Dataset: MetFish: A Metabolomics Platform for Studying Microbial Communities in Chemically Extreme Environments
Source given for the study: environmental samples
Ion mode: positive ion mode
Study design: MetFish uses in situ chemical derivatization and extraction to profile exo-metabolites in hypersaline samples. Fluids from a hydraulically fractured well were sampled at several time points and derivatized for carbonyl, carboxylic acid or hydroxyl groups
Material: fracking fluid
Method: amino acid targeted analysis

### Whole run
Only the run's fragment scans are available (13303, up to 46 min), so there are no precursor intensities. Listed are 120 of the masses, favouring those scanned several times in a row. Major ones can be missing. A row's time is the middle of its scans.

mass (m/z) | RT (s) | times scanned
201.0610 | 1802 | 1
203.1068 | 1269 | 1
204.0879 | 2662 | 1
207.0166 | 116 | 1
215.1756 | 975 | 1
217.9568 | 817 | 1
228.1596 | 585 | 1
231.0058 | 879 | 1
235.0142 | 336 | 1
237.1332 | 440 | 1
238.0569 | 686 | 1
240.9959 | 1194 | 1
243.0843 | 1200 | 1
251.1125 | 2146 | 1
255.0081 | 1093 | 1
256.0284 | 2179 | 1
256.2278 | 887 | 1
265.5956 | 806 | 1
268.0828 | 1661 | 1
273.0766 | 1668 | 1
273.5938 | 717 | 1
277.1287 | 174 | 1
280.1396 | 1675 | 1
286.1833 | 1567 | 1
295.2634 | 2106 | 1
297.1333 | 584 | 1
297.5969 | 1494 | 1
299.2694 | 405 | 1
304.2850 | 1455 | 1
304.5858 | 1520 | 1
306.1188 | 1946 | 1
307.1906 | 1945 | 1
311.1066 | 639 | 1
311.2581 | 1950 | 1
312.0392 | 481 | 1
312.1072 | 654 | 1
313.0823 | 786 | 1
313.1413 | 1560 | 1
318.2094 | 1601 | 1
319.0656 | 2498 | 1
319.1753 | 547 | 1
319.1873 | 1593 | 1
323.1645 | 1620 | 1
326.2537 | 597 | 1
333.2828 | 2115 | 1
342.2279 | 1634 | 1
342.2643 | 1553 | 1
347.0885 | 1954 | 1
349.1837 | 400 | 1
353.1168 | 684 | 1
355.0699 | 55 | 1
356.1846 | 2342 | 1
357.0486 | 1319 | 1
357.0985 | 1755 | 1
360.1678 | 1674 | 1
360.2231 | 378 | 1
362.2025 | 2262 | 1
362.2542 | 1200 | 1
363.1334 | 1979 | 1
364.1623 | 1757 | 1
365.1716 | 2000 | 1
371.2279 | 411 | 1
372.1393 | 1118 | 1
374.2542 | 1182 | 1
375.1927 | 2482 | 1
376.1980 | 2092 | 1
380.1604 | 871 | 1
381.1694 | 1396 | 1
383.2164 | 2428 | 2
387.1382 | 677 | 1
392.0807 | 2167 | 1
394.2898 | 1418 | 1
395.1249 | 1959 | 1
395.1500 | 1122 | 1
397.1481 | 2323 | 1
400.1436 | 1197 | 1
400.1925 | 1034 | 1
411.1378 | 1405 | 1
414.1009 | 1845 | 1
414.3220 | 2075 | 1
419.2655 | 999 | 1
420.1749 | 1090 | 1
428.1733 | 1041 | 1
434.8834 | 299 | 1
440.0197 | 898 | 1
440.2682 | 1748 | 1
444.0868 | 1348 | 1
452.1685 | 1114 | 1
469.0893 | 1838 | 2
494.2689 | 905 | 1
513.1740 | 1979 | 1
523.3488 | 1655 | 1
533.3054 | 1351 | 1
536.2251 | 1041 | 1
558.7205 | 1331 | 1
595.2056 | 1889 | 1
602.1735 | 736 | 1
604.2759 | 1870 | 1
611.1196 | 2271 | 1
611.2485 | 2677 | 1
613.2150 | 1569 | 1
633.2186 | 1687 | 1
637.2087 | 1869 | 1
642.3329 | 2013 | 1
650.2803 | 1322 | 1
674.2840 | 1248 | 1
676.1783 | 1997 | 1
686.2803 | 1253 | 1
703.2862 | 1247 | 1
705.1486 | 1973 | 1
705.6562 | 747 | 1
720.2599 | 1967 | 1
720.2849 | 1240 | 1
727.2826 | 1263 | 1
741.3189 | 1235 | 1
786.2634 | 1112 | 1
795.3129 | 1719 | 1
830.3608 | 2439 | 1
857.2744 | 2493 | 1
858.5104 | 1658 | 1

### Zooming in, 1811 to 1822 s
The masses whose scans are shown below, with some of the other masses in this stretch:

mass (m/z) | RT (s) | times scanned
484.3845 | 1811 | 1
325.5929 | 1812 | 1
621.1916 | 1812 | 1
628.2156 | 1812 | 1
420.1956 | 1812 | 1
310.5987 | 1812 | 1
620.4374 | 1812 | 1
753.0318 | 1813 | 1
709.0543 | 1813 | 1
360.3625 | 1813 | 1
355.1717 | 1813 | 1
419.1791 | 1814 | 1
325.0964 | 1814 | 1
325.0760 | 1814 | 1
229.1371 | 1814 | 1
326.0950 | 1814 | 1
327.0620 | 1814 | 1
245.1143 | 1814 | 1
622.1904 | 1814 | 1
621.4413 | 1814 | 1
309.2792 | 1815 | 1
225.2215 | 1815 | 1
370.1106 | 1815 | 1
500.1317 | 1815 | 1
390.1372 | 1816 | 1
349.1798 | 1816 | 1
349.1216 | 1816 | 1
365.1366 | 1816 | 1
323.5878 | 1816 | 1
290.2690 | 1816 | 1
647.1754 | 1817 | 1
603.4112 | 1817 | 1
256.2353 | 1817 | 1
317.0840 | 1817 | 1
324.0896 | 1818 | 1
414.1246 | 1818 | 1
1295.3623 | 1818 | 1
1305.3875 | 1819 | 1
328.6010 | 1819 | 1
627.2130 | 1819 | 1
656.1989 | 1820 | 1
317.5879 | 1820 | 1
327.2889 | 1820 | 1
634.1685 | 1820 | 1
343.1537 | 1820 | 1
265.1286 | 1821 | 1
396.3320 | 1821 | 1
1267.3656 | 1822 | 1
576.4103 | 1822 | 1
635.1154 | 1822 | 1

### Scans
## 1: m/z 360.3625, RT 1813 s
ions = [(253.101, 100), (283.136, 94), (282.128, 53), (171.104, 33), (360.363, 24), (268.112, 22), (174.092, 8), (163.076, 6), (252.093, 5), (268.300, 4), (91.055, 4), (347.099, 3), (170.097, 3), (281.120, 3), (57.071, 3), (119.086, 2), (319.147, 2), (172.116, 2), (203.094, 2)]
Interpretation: Best ion formula, uncertain: C25H46N+. This spectrum alone may not be enough to confirm it. Much of the strong signal is not assigned to this ion.

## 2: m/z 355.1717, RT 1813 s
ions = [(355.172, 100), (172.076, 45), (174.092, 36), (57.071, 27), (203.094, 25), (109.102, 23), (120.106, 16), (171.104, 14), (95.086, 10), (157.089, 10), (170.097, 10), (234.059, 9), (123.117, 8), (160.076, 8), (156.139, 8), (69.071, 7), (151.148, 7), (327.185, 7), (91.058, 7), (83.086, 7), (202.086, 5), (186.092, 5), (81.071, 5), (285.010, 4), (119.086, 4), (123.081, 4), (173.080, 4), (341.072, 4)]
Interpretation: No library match. Ranked ion formulas (unconfirmed): C13H27N2O9+, score 0.22. Fragments with one fitting formula: 151.148 C11H19+, 123.117 C9H15+, 123.081 C8H11O+, 119.086 C9H11+, 109.102 C8H13+, 95.086 C7H11+, 83.086 C6H11+, 81.071 C6H9+, 69.071 C5H9+, 57.071 C4H9+.

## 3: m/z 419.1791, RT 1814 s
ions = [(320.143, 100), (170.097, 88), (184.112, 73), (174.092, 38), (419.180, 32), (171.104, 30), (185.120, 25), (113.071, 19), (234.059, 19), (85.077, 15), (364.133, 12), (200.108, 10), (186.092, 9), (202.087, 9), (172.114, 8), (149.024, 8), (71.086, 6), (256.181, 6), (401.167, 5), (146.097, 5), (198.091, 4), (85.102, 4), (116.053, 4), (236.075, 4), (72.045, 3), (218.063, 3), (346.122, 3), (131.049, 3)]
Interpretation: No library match. Formula: undetermined. Fragments with one fitting formula: 113.071 C5H9N2O+, 85.077 C4H9N2+, 71.086 C5H11+.

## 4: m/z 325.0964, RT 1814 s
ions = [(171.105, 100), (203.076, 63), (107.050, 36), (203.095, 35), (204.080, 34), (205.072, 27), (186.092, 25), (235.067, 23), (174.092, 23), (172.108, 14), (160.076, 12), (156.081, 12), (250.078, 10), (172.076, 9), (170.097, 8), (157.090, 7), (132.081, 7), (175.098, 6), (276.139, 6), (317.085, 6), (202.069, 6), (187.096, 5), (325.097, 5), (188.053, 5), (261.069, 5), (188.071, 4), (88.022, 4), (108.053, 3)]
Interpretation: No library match. Formula: undetermined. Fragments with one fitting formula: 132.081 C9H10N+, 107.050 C7H7O+.

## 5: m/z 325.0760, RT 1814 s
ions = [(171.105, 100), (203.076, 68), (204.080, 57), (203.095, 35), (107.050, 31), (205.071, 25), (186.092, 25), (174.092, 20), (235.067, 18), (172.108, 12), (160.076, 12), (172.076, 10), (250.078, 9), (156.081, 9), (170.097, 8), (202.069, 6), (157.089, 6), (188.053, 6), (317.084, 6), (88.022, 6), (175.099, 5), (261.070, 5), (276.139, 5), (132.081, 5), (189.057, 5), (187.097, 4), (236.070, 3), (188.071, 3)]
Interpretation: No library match. Formula: undetermined. Fragments with one fitting formula: 156.081 C11H10N+, 107.050 C7H7O+.

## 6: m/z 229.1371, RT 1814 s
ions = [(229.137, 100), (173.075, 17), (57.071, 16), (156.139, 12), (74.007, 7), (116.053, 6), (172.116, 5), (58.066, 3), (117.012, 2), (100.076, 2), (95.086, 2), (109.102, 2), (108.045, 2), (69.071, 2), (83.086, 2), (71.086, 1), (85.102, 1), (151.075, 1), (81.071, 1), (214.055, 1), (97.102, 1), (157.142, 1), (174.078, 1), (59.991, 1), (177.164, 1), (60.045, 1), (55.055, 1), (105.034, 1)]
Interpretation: Likely formula C11H20N2OS ([M+H]+, ion C11H21N2OS+). (p = 0.95).
Peak assignments: m/z 229.137 precursor | m/z 173.075 C7H13N2OS+ (C4H8 lost) | m/z 172.116 C9H18NS+ (C2H3NO lost) | m/z 156.139 C9H18NO+ (C2H3NS lost) | m/z 117.012 C3H5N2OS+ | m/z 116.053 C5H10NS+ | m/z 109.102 C8H13+ | m/z 108.045 C6H6NO+ | m/z 105.034 C7H5O+ | m/z 100.076 C5H10NO+ | m/z 97.102 C7H13+ | m/z 95.086 C7H11+ | m/z 85.102 C6H13+ | m/z 83.086 C6H11+ | m/z 81.071 C6H9+ | m/z 74.007 C2H4NS+ | m/z 71.086 C5H11+ | m/z 69.071 C5H9+ | m/z 60.045 C2H6NO+ | m/z 59.991 CH2NS+ | m/z 58.066 C3H8N+ | m/z 57.071 C4H9+ | m/z 55.055 C4H7+

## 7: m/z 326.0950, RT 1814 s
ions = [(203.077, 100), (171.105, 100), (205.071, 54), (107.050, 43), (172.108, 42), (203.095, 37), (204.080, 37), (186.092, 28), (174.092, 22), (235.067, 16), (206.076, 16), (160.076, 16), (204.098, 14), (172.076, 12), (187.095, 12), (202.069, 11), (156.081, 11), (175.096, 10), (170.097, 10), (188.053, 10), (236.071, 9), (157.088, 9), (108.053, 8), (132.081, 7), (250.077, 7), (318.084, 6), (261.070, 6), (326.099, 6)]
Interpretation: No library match. Formula: undetermined. Fragments with one fitting formula: 156.081 C11H10N+, 132.081 C9H10N+, 107.050 C7H7O+.

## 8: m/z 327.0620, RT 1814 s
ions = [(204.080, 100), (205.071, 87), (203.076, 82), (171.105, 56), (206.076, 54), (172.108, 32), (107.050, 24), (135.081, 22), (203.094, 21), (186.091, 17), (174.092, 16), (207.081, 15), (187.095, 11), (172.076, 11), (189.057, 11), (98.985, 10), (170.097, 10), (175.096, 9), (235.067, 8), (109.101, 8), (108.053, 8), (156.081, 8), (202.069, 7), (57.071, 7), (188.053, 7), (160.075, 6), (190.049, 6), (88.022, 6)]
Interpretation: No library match. Formula: undetermined. Fragments with one fitting formula: 135.081 C9H11O+, 109.101 C8H13+, 107.050 C7H7O+, 57.071 C4H9+.

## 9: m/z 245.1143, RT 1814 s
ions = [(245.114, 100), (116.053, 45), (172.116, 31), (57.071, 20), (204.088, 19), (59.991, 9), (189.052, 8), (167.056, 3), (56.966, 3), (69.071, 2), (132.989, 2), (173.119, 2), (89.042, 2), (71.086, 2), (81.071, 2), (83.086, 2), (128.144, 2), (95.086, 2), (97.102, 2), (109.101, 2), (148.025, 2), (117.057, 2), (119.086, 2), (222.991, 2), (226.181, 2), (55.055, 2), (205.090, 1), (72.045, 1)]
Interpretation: Best ion formula, uncertain: C11H21N2S2+. (p = 0.84).
Peak assignments: m/z 245.114 precursor | m/z 204.088 C9H18NS2+ (C2H3N lost) | m/z 189.052 C7H13N2S2+ (C4H8 lost) | m/z 172.116 C9H18NS+ (C2H3NS lost) | m/z 132.989 C3H5N2S2+ | m/z 128.144 C8H18N+ | m/z 116.053 C5H10NS+ | m/z 109.101 C8H13+ | m/z 97.102 C7H13+ | m/z 95.086 C7H11+ | m/z 89.042 C4H9S+ | m/z 83.086 C6H11+ | m/z 81.071 C6H9+ | m/z 71.086 C5H11+ | m/z 69.071 C5H9+ | m/z 59.991 CH2NS+ | m/z 57.071 C4H9+

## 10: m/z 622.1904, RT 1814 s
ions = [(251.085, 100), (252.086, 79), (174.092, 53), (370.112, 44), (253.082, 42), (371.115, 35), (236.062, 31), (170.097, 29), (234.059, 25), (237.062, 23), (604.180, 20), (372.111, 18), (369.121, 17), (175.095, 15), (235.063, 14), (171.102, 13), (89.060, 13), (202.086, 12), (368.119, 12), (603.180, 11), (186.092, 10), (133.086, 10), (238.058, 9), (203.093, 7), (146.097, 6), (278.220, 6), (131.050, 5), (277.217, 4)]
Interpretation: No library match. Ranked ion formulas (unconfirmed): C28H36N3O9S2+, score 0.13. Losses from the precursor: H2O to 604.180. Fragments with one fitting formula: 146.097 C10H12N+, 89.060 C4H9O2+.

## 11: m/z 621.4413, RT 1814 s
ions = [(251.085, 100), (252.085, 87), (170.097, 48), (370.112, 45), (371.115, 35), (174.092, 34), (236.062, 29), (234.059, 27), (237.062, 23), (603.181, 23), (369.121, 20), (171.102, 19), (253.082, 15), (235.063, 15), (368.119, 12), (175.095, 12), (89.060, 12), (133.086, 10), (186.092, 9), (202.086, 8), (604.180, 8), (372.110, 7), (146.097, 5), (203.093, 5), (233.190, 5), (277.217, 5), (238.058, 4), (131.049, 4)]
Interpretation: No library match. Formula: undetermined. Fragments with one fitting formula: 146.097 C10H12N+, 89.060 C4H9O2+.

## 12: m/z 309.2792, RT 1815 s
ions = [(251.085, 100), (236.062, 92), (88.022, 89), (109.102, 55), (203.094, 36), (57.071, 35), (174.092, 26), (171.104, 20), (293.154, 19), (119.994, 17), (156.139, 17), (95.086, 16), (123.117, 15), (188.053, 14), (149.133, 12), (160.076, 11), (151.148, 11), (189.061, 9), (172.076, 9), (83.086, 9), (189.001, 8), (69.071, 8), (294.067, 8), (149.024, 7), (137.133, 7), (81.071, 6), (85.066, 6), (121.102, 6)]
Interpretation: Likely formula C20H36O2 ([M+H]+, ion C20H37O2+). Much of the strong signal is not assigned to this ion.

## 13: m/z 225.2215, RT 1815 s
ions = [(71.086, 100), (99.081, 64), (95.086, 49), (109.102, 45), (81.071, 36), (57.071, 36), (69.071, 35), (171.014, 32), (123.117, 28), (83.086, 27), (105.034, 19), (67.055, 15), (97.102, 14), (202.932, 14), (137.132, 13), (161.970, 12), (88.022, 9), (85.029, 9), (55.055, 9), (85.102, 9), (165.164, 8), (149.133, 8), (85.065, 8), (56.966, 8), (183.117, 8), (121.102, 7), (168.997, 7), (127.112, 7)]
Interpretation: The ion is C15H29O+. (p = 1.00).
Peak assignments: m/z 165.164 C12H21+ (C3H8O lost) | m/z 137.132 C10H17+ (C5H12O lost) | m/z 127.112 C8H15O+ (C7H14 lost) | m/z 123.117 C9H15+ | m/z 121.102 C9H13+ | m/z 109.102 C8H13+ | m/z 99.081 C6H11O+ | m/z 97.102 C7H13+ | m/z 95.086 C7H11+ | m/z 85.102 C6H13+ | m/z 85.065 C5H9O+ | m/z 83.086 C6H11+ | m/z 81.071 C6H9+ | m/z 71.086 C5H11+ | m/z 69.071 C5H9+ | m/z 67.055 C5H7+ | m/z 57.071 C4H9+ | m/z 55.055 C4H7+

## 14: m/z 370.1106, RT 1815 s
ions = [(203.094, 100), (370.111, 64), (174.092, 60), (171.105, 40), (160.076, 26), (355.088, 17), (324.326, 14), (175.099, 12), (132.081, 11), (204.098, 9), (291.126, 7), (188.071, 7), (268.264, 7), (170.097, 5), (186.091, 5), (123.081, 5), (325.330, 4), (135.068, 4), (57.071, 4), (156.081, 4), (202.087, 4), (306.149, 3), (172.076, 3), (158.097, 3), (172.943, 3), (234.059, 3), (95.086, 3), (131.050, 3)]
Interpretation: Best ion formula, uncertain: C20H20NO4S+. (p = 0.56).
Peak assignments: m/z 370.111 precursor | m/z 355.088 C19H17NO4S+• | m/z 203.094 C12H13NO2+• | m/z 188.071 C11H10NO2+ | m/z 186.091 C12H12NO+ | m/z 160.076 C10H10NO+ | m/z 132.081 C9H10N+ | m/z 123.081 C8H11O+

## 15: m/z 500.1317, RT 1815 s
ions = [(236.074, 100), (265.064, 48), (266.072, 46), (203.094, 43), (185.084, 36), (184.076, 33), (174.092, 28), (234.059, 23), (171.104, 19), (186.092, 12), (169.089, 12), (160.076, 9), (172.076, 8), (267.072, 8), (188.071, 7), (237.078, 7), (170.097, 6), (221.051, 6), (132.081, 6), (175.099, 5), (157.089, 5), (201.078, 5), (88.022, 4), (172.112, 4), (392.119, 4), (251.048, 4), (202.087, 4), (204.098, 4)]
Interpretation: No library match. Ranked ion formulas (unconfirmed): C26H23NNaO8+, score 0.10. Fragments with one fitting formula: 132.081 C9H10N+.

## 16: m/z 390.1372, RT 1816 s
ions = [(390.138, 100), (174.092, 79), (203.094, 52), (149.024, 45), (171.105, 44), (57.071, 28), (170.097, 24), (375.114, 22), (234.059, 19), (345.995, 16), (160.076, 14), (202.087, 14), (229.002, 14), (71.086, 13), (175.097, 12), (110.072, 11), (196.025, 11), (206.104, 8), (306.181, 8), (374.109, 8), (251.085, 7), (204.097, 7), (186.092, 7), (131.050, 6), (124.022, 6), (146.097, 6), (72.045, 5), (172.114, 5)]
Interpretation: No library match. Ranked ion formulas (unconfirmed): C20H24NO5S+, score 0.51. Assuming C20H24NO5S+: fragments: 234.059 C12H12NO2S+, 206.104 C8H16NO5+, 202.087 C12H12NO2+, 196.025 C8H6NO5+, 186.092 C12H12NO+, 160.076 C10H10NO+, 149.024 C8H5O3+, 146.097 C10H12N+, 131.050 C9H7O+, 124.022 C6H6NS+, 72.045 C3H6NO+, 71.086 C5H11+, 57.071 C4H9+.

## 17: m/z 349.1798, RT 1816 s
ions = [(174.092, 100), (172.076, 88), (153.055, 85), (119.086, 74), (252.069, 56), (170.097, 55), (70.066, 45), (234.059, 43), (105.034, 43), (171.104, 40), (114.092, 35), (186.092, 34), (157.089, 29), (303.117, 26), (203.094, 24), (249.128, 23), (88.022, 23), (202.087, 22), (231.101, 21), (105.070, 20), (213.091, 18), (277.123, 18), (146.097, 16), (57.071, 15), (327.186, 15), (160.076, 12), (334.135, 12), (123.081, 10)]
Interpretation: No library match. Ranked ion formulas (unconfirmed): C15H29N2O5S+, score 0.32. Fragments with one fitting formula: 146.097 C10H12N+, 123.081 C8H11O+, 119.086 C9H11+, 114.092 C6H12NO+, 105.070 C8H9+, 70.066 C4H8N+, 57.071 C4H9+.

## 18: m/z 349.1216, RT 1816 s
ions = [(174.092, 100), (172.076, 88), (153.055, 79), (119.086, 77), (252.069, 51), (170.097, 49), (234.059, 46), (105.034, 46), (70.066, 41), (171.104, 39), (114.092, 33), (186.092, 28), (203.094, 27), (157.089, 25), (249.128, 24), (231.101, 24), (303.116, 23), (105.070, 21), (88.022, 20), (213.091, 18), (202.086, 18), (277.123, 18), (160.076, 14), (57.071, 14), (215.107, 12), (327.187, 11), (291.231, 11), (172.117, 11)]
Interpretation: [M+H]+ of C17H20N2O4S; best candidate, uncertain: CN(C)c1cccc2c(S(=O)(=O)N3CCCC3C(=O)O)cccc12. (p = 0.51). Likely class: Naphthalenes.
Possible structures for C17H20N2O4S [M+H]+ (probability): CN(C)c1cccc2c(S(=O)(=O)N3CCCC3C(=O)O)cccc12, p=0.51 | not listed, p=0.49
Peak assignments: m/z 252.069 C12H14NO3S+ (C5H7NO lost) | m/z 234.059 C12H12NO2S+ | m/z 215.107 C14H15O2+ | m/z 202.086 C12H12NO2+ | m/z 186.092 C12H12NO+ | m/z 172.076 C11H10NO+ | m/z 160.076 C10H10NO+ | m/z 157.089 C11H11N+• | m/z 153.055 C8H9O3+ | m/z 119.086 C9H11+ | m/z 114.092 C6H12NO+ | m/z 105.070 C8H9+ | m/z 105.034 C7H5O+ | m/z 88.022 C3H6NS+ | m/z 70.066 C4H8N+ | m/z 57.071 C4H9+

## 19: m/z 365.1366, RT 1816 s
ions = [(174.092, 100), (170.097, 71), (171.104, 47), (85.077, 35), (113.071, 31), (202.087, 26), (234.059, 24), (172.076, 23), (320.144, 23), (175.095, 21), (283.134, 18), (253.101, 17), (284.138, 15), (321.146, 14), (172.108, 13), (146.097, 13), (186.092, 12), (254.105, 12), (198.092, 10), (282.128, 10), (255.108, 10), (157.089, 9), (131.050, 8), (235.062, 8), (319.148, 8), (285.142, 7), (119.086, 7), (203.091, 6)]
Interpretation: Best ion formula, uncertain: C20H22NaO5+. Another ion of the same compound would help confirm this. Much of the strong signal is not assigned to this ion.

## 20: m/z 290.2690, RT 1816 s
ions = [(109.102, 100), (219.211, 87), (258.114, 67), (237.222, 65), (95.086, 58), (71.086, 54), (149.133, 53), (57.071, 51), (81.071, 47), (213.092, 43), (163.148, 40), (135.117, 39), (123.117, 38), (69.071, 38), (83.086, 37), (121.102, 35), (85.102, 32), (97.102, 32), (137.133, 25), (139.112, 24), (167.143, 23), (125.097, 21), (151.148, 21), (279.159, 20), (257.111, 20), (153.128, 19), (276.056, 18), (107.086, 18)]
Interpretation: Best ion formula, uncertain: C16H36NO3+. (p = 0.84).
Peak assignments: m/z 237.222 C16H29O+ (2 H2O + NH3 lost) | m/z 219.211 C16H27+ | m/z 153.128 C10H17O+ | m/z 151.148 C11H19+ | m/z 149.133 C11H17+ | m/z 139.112 C9H15O+ | m/z 137.133 C10H17+ | m/z 135.117 C10H15+ | m/z 125.097 C8H13O+ | m/z 123.117 C9H15+ | m/z 121.102 C9H13+ | m/z 109.102 C8H13+ | m/z 107.086 C8H11+ | m/z 97.102 C7H13+ | m/z 95.086 C7H11+ | m/z 85.102 C6H13+ | m/z 83.086 C6H11+ | m/z 81.071 C6H9+ | m/z 71.086 C5H11+ | m/z 69.071 C5H9+ | m/z 57.071 C4H9+

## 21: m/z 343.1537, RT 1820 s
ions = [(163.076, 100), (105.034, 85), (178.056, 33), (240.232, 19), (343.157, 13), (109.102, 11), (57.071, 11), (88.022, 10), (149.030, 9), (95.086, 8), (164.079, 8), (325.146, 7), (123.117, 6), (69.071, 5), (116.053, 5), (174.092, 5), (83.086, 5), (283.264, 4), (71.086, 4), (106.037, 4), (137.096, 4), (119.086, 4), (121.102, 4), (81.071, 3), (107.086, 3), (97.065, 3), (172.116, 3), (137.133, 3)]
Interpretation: Likely Di(propylene glycol) dibenzoate, CC(COCC(C)OC(=O)c1ccccc1)OC(=O)c1ccccc1 or a close isomer (C20H22O5, [M+H]+). (p = 0.74).
Possible structures for C20H22O5 [M+H]+ (probability): Di(propylene glycol) dibenzoate, CC(COCC(C)OC(=O)c1ccccc1)OC(=O)c1ccccc1, p=0.39 | 2-(2-benzoyloxypropoxy)propyl benzoate, CC(COC(=O)c1ccccc1)OCC(C)OC(=O)c1ccccc1, p=0.23 | 3-(3-benzoyloxypropoxy)propyl benzoate, O=C(OCCCOCCCOC(=O)c1ccccc1)c1ccccc1, p=0.08 | 3-(2-benzoyloxypropoxy)propyl benzoate, CC(COCCCOC(=O)c1ccccc1)OC(=O)c1ccccc1, p=0.05 | not listed, p=0.25
Peak assignments: m/z 343.157 precursor | m/z 325.146 C20H21O4+ (H2O lost) | m/z 163.076 C10H11O2+ | m/z 123.117 C9H15+ | m/z 109.102 C8H13+ | m/z 105.034 C7H5O+ | m/z 95.086 C7H11+ | m/z 83.086 C6H11+ | m/z 71.086 C5H11+ | m/z 69.071 C5H9+ | m/z 57.071 C4H9+

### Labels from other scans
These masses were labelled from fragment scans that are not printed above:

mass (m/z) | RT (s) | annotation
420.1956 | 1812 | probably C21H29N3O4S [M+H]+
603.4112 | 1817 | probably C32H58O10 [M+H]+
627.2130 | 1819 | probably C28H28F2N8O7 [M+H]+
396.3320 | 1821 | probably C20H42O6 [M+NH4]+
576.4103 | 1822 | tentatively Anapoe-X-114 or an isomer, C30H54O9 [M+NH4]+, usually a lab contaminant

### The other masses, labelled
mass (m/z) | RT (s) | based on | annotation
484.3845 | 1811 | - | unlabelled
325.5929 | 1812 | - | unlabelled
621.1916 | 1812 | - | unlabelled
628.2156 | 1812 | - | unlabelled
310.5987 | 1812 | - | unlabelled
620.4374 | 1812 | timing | probably [M+NH4]+ of the molecule that gives 603.4112 (C32H58O10)
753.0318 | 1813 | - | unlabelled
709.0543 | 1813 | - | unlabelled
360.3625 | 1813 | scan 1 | tentatively C25H46N+ (the spectrum may be mixed)
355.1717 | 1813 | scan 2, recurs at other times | unlabelled (perhaps background, or a peak's tail)
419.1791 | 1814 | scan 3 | unlabelled
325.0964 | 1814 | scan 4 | unlabelled
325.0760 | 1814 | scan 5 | unlabelled
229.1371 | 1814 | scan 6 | probably C11H20N2OS [M+H]+
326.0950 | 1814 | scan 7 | unlabelled
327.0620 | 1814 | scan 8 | unlabelled
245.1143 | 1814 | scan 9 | tentatively C11H21N2S2+
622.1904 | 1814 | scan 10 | unlabelled
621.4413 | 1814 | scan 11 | unlabelled
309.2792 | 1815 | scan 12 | probably C20H36O2 [M+H]+ (the spectrum may be mixed)
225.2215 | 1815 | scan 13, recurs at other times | C15H29O+ (perhaps background, or a peak's tail)
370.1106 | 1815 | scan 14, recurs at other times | tentatively C20H20NO4S+ (perhaps background, or a peak's tail)
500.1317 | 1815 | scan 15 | unlabelled
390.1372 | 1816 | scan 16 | unlabelled
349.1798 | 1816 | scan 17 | unlabelled
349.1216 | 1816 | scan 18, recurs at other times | tentatively CN(C)c1cccc2c(S(=O)(=O)N3CCCC3C(=O)O)cccc12, C17H20N2O4S [M+H]+ (perhaps background, or a peak's tail)
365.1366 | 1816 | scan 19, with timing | probably [M+Na]+ of the molecule that gives 343.1537 (likely Di(propylene glycol) dibenzoate or an isomer), usually a lab contaminant
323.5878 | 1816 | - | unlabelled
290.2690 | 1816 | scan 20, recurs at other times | tentatively C16H36NO3+ (perhaps background, or a peak's tail)
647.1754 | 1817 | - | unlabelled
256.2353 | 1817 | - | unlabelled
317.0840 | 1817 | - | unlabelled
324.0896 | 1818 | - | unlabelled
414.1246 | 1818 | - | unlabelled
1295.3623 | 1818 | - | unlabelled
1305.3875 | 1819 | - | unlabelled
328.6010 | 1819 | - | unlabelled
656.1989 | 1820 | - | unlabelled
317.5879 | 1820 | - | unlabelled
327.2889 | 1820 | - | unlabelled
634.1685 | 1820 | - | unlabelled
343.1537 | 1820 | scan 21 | likely Di(propylene glycol) dibenzoate or an isomer, C20H22O5 [M+H]+, usually a lab contaminant
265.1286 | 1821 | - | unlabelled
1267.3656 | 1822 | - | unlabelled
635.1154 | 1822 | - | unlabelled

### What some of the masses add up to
- At 1817 s, 2 masses probably come from one molecule, C32H58O10: 603.4112 [M+H]+ and 620.4374 [M+NH4]+.
- At 1820 s, 2 masses probably come from one molecule, likely Di(propylene glycol) dibenzoate or an isomer (C20H22O5), usually a lab contaminant: 343.1537 [M+H]+ and 365.1366 [M+Na]+.